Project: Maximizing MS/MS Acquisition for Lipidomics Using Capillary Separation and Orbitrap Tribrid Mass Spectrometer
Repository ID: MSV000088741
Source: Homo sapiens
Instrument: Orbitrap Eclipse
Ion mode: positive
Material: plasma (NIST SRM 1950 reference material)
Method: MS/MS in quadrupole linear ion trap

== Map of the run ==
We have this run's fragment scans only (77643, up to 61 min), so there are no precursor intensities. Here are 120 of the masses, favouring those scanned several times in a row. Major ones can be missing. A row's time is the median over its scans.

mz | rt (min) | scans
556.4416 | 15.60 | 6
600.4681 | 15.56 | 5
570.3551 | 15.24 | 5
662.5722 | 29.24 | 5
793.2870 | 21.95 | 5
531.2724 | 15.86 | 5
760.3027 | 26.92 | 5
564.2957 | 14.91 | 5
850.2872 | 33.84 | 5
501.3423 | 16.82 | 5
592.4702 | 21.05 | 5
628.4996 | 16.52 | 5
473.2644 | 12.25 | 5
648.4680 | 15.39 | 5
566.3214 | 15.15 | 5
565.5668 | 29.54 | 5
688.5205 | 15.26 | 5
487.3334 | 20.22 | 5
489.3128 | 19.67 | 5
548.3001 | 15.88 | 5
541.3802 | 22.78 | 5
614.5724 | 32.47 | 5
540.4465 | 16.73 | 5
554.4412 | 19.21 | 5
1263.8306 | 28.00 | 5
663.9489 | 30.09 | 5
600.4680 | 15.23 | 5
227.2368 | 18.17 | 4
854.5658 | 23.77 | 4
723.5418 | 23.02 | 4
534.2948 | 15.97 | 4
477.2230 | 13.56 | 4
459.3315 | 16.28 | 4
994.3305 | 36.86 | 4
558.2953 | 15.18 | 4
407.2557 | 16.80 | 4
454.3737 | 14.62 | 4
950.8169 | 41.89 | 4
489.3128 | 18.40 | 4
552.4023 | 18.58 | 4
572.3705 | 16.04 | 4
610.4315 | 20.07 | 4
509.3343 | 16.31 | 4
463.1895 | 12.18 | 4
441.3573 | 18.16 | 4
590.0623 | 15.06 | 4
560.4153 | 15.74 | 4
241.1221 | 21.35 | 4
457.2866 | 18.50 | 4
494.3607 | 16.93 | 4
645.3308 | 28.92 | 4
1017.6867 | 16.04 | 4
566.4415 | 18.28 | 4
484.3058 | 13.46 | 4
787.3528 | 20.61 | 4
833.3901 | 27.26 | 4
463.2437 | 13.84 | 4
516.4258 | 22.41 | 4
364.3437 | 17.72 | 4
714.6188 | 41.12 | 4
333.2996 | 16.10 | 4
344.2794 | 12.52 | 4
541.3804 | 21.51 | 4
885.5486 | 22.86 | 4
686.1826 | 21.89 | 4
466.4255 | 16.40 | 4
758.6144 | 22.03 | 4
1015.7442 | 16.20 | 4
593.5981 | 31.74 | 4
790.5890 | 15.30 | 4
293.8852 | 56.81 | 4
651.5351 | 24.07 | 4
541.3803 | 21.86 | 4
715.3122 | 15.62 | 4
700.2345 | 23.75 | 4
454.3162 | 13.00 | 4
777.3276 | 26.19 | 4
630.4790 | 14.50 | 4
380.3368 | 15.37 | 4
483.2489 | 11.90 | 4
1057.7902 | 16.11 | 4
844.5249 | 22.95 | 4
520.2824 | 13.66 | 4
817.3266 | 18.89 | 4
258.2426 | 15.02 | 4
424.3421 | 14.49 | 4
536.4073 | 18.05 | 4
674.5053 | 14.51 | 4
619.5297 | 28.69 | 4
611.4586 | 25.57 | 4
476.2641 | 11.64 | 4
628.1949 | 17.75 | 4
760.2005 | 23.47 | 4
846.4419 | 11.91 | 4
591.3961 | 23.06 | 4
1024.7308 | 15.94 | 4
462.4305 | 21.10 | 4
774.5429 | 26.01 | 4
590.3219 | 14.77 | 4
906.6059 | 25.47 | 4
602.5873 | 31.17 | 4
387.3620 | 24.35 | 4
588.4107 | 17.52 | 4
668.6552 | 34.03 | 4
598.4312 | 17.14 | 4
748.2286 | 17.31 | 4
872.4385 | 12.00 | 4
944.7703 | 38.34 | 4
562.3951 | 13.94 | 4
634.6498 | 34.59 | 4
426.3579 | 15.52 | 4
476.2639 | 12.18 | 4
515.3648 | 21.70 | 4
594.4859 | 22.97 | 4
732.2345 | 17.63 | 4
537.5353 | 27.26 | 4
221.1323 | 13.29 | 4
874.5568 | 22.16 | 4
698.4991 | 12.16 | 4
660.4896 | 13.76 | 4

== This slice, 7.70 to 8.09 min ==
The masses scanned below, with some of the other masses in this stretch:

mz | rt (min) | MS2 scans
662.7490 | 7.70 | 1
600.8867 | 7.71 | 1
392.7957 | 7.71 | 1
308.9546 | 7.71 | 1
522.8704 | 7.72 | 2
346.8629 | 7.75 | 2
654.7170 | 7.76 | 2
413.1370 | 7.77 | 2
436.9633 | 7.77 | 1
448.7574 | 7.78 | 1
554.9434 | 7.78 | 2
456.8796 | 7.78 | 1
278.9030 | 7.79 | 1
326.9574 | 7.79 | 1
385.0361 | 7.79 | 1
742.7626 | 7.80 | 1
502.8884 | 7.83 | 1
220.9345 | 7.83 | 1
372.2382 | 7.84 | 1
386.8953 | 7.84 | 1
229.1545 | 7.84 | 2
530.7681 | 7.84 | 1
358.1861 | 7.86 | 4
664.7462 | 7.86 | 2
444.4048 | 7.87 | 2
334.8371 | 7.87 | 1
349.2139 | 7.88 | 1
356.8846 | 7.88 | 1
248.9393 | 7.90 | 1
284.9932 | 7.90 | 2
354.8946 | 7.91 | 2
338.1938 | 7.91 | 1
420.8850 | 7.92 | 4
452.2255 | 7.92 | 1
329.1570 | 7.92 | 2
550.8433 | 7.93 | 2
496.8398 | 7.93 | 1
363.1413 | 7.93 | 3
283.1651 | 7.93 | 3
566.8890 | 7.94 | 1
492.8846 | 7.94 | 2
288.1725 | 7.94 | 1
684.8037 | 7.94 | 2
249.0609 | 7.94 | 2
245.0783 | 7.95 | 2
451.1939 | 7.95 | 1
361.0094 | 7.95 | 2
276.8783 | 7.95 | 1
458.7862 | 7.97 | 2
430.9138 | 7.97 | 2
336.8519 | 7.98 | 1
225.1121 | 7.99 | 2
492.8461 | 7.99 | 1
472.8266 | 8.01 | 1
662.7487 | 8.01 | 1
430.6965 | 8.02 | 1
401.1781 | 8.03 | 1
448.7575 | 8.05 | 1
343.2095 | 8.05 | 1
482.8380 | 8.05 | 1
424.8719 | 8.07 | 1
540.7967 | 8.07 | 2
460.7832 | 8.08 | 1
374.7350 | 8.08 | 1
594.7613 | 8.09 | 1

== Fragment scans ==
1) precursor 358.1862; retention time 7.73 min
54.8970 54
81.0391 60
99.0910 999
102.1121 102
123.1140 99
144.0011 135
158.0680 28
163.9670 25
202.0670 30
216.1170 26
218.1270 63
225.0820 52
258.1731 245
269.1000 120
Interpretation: Composition C17H28NO7+; not identified further. A better scan would help confirm this. Much of the strong signal is not assigned to this ion.

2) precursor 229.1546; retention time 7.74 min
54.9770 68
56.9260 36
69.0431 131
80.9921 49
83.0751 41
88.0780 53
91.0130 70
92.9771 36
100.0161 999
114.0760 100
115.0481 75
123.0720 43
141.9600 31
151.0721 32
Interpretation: Tentative composition C11H21N2O3+. A better scan would help confirm this.

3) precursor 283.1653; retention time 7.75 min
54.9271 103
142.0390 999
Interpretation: Tentative composition C14H23N2O4+. A better scan would help confirm this. Much of the strong signal is not assigned to this ion.

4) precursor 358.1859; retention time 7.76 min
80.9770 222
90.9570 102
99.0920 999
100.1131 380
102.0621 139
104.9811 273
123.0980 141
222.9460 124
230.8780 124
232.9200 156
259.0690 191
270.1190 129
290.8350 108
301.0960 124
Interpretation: Composition C17H28NO7+; not identified further. A better scan would help confirm this. Much of the strong signal is not assigned to this ion.

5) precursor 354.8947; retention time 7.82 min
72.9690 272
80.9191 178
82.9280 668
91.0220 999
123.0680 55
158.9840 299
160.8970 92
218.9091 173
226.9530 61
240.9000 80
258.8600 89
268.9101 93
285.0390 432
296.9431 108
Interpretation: Likely inorganic or metal-containing ion. A better scan would help confirm this.

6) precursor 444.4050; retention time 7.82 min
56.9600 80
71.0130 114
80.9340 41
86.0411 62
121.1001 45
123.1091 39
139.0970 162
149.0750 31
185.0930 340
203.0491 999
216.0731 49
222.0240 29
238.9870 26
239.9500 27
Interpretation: Tentative composition C26H54NO4+.

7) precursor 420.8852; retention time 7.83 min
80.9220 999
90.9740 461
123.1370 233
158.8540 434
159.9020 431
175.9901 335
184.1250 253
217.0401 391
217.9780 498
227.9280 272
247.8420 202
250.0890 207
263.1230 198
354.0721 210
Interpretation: Likely inorganic or metal-containing ion. A better scan would help confirm this.

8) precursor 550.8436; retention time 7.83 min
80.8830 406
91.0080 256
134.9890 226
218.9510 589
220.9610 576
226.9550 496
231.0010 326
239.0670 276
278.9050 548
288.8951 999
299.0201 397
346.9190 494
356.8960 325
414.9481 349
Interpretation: Likely inorganic or metal-containing ion.

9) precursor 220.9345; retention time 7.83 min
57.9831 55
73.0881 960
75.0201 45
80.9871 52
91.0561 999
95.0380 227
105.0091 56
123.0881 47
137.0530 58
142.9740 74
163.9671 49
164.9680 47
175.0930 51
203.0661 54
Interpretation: Likely siloxane background ion. A better scan would help confirm this.

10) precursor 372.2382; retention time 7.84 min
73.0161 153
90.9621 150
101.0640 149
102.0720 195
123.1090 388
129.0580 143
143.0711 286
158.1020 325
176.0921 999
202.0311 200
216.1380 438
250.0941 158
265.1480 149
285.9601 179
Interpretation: Tentative composition C19H34NO6+.

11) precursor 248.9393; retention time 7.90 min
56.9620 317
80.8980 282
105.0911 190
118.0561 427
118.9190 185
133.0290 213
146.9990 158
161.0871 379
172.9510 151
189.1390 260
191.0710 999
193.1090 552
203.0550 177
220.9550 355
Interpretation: No confident match or formula.

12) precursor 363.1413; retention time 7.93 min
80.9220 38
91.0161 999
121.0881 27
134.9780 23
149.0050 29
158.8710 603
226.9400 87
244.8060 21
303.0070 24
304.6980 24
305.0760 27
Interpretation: Tentative composition C17H24NaO7+. This ion alone may not settle the call.
Annotated peaks: 91.0161 = C4H4NaO+

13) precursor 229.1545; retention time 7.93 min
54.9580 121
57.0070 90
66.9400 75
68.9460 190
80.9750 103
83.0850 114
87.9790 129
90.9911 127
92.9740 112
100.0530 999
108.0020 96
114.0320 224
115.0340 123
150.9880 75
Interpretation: Tentative composition C11H21N2O3+. A better scan would help confirm this.

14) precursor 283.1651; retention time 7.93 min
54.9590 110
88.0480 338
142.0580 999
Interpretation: Tentative composition C14H23N2O4+. A better scan would help confirm this. Much of the strong signal is not assigned to this ion.

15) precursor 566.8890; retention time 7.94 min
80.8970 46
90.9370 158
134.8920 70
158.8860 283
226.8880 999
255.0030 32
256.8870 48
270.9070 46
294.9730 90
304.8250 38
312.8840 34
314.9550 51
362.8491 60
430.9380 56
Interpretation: Likely salt cluster ion.

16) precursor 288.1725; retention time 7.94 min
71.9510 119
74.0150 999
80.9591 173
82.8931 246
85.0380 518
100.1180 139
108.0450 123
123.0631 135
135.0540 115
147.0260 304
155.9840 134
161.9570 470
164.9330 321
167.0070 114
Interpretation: Unknown.

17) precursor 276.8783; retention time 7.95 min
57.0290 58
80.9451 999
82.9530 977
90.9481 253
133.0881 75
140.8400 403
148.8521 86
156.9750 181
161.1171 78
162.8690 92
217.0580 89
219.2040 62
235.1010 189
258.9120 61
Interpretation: Likely inorganic or metal-containing ion.

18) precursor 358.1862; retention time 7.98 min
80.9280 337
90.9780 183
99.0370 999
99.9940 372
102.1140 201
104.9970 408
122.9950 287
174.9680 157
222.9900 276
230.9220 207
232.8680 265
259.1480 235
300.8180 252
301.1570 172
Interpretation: Composition C17H28NO7+; not identified further. A better scan would help confirm this. Much of the strong signal is not assigned to this ion.

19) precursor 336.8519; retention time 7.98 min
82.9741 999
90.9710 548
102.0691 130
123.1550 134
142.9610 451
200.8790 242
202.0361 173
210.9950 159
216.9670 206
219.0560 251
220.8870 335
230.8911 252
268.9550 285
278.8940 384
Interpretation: Likely inorganic or metal-containing ion.

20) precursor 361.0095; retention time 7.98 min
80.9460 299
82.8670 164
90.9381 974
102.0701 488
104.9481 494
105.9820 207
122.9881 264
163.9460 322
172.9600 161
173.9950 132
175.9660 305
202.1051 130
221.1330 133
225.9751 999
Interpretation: Likely inorganic or metal-containing ion. A better scan would help confirm this.

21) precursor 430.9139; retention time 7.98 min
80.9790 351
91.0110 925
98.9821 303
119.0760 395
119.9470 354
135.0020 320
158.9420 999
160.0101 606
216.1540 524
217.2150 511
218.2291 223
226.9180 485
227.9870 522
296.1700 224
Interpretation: Likely salt cluster ion. A better scan would help confirm this.

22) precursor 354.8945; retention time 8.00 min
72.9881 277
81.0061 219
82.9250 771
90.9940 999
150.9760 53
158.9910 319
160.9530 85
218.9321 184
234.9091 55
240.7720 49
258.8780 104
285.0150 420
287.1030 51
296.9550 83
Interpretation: Likely inorganic or metal-containing ion. A better scan would help confirm this.

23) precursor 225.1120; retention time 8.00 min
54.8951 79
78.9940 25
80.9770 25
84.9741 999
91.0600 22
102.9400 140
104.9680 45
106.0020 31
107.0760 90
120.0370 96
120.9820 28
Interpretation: Composition C12H17O4+; not identified further. A better scan would help confirm this. Much of the strong signal is not assigned to this ion.

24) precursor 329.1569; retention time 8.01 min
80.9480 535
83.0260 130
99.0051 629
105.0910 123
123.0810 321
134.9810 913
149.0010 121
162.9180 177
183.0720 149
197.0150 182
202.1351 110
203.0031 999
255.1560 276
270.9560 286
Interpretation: Precursor loses C2H2O3 to 255.1560.

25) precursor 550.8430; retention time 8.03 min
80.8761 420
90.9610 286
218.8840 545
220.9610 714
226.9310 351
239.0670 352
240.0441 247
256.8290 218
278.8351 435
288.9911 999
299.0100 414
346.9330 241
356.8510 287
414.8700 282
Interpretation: Likely inorganic or metal-containing ion.

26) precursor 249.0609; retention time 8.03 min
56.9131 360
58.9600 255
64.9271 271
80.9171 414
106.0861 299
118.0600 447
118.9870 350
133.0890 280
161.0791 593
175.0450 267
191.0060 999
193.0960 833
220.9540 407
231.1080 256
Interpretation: No annotation.

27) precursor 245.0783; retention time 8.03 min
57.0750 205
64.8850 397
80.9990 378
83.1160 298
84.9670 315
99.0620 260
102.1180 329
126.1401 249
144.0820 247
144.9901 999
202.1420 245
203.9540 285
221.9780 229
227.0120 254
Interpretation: Tentative composition C12H14NaO4+.

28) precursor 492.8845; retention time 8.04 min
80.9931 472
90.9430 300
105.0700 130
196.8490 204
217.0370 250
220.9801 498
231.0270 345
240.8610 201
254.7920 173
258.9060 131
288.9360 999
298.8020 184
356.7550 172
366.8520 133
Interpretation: No annotation.

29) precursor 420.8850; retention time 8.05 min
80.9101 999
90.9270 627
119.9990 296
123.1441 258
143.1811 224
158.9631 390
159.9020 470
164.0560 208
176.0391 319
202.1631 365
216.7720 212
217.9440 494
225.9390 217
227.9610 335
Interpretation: Likely inorganic or metal-containing ion. A better scan would help confirm this.

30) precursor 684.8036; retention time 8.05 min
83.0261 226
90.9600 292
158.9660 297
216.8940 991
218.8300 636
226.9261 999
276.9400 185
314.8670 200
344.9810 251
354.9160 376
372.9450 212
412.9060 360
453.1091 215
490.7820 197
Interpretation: Likely inorganic or metal-containing ion.

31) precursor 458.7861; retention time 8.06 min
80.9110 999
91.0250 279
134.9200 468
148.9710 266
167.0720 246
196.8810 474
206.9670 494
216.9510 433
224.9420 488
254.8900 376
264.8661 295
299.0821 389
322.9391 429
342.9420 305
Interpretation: Likely inorganic or metal-containing ion.

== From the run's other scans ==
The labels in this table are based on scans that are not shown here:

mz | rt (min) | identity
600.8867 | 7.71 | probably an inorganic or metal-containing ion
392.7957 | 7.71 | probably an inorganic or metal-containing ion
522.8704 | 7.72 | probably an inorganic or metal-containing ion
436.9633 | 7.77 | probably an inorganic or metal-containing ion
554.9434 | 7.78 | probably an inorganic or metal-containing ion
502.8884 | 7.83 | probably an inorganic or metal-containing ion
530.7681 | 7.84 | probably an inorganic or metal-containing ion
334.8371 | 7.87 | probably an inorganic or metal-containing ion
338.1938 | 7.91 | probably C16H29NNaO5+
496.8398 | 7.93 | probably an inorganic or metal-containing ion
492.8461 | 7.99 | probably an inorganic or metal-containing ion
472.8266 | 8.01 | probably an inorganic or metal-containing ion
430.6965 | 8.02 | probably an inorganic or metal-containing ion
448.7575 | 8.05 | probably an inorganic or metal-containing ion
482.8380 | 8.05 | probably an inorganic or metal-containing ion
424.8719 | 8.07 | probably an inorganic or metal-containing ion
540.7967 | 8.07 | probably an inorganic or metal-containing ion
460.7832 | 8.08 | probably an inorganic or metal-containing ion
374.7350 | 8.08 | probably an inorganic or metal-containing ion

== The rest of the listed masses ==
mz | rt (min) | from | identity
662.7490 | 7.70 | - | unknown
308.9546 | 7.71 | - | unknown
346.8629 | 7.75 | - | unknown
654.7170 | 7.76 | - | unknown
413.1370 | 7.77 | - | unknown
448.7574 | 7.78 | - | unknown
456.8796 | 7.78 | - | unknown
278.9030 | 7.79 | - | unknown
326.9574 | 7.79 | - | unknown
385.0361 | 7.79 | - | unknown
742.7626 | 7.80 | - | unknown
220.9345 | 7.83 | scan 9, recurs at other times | probably a siloxane background ion (perhaps background, or a peak's tail)
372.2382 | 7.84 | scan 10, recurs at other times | tentatively C19H34NO6+ (perhaps background, or a peak's tail)
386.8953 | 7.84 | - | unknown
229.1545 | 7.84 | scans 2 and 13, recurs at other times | tentatively C11H21N2O3+ (perhaps background, or a peak's tail)
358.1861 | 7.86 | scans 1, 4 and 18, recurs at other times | probably C17H28NO7+ (the spectrum may be mixed) (perhaps background, or a peak's tail)
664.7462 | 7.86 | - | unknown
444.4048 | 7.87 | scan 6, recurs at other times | tentatively C26H54NO4+ (perhaps background, or a peak's tail)
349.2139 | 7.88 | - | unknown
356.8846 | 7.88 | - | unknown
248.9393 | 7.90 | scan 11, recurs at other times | unknown (perhaps background, or a peak's tail)
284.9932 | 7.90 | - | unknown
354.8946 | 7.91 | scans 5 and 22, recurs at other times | probably an inorganic or metal-containing ion (perhaps background, or a peak's tail)
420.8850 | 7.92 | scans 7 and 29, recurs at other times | probably an inorganic or metal-containing ion (perhaps background, or a peak's tail)
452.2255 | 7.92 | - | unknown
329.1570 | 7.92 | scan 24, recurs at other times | unknown (perhaps background, or a peak's tail)
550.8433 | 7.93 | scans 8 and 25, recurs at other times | probably an inorganic or metal-containing ion (perhaps background, or a peak's tail)
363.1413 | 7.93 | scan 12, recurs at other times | tentatively C17H24NaO7+ (perhaps background, or a peak's tail)
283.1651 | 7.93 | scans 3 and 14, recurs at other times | tentatively C14H23N2O4+ (the spectrum may be mixed) (perhaps background, or a peak's tail)
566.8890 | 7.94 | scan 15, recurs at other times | probably a salt cluster ion (perhaps background, or a peak's tail)
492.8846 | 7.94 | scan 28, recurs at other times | unknown (perhaps background, or a peak's tail)
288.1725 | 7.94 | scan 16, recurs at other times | unknown (perhaps background, or a peak's tail)
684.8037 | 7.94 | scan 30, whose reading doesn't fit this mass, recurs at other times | unknown (perhaps background, or a peak's tail)
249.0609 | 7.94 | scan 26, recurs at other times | unknown (perhaps background, or a peak's tail)
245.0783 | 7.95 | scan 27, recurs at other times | tentatively C12H14NaO4+ (perhaps background, or a peak's tail)
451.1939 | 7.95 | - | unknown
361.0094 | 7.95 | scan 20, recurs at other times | probably an inorganic or metal-containing ion (perhaps background, or a peak's tail)
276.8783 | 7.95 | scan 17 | probably an inorganic or metal-containing ion
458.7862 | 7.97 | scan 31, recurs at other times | probably an inorganic or metal-containing ion (perhaps background, or a peak's tail)
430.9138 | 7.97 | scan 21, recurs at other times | probably a salt cluster ion (perhaps background, or a peak's tail)
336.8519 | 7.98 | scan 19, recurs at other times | probably an inorganic or metal-containing ion (perhaps background, or a peak's tail)
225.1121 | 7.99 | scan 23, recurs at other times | probably C12H17O4+ (the spectrum may be mixed) (perhaps background, or a peak's tail)
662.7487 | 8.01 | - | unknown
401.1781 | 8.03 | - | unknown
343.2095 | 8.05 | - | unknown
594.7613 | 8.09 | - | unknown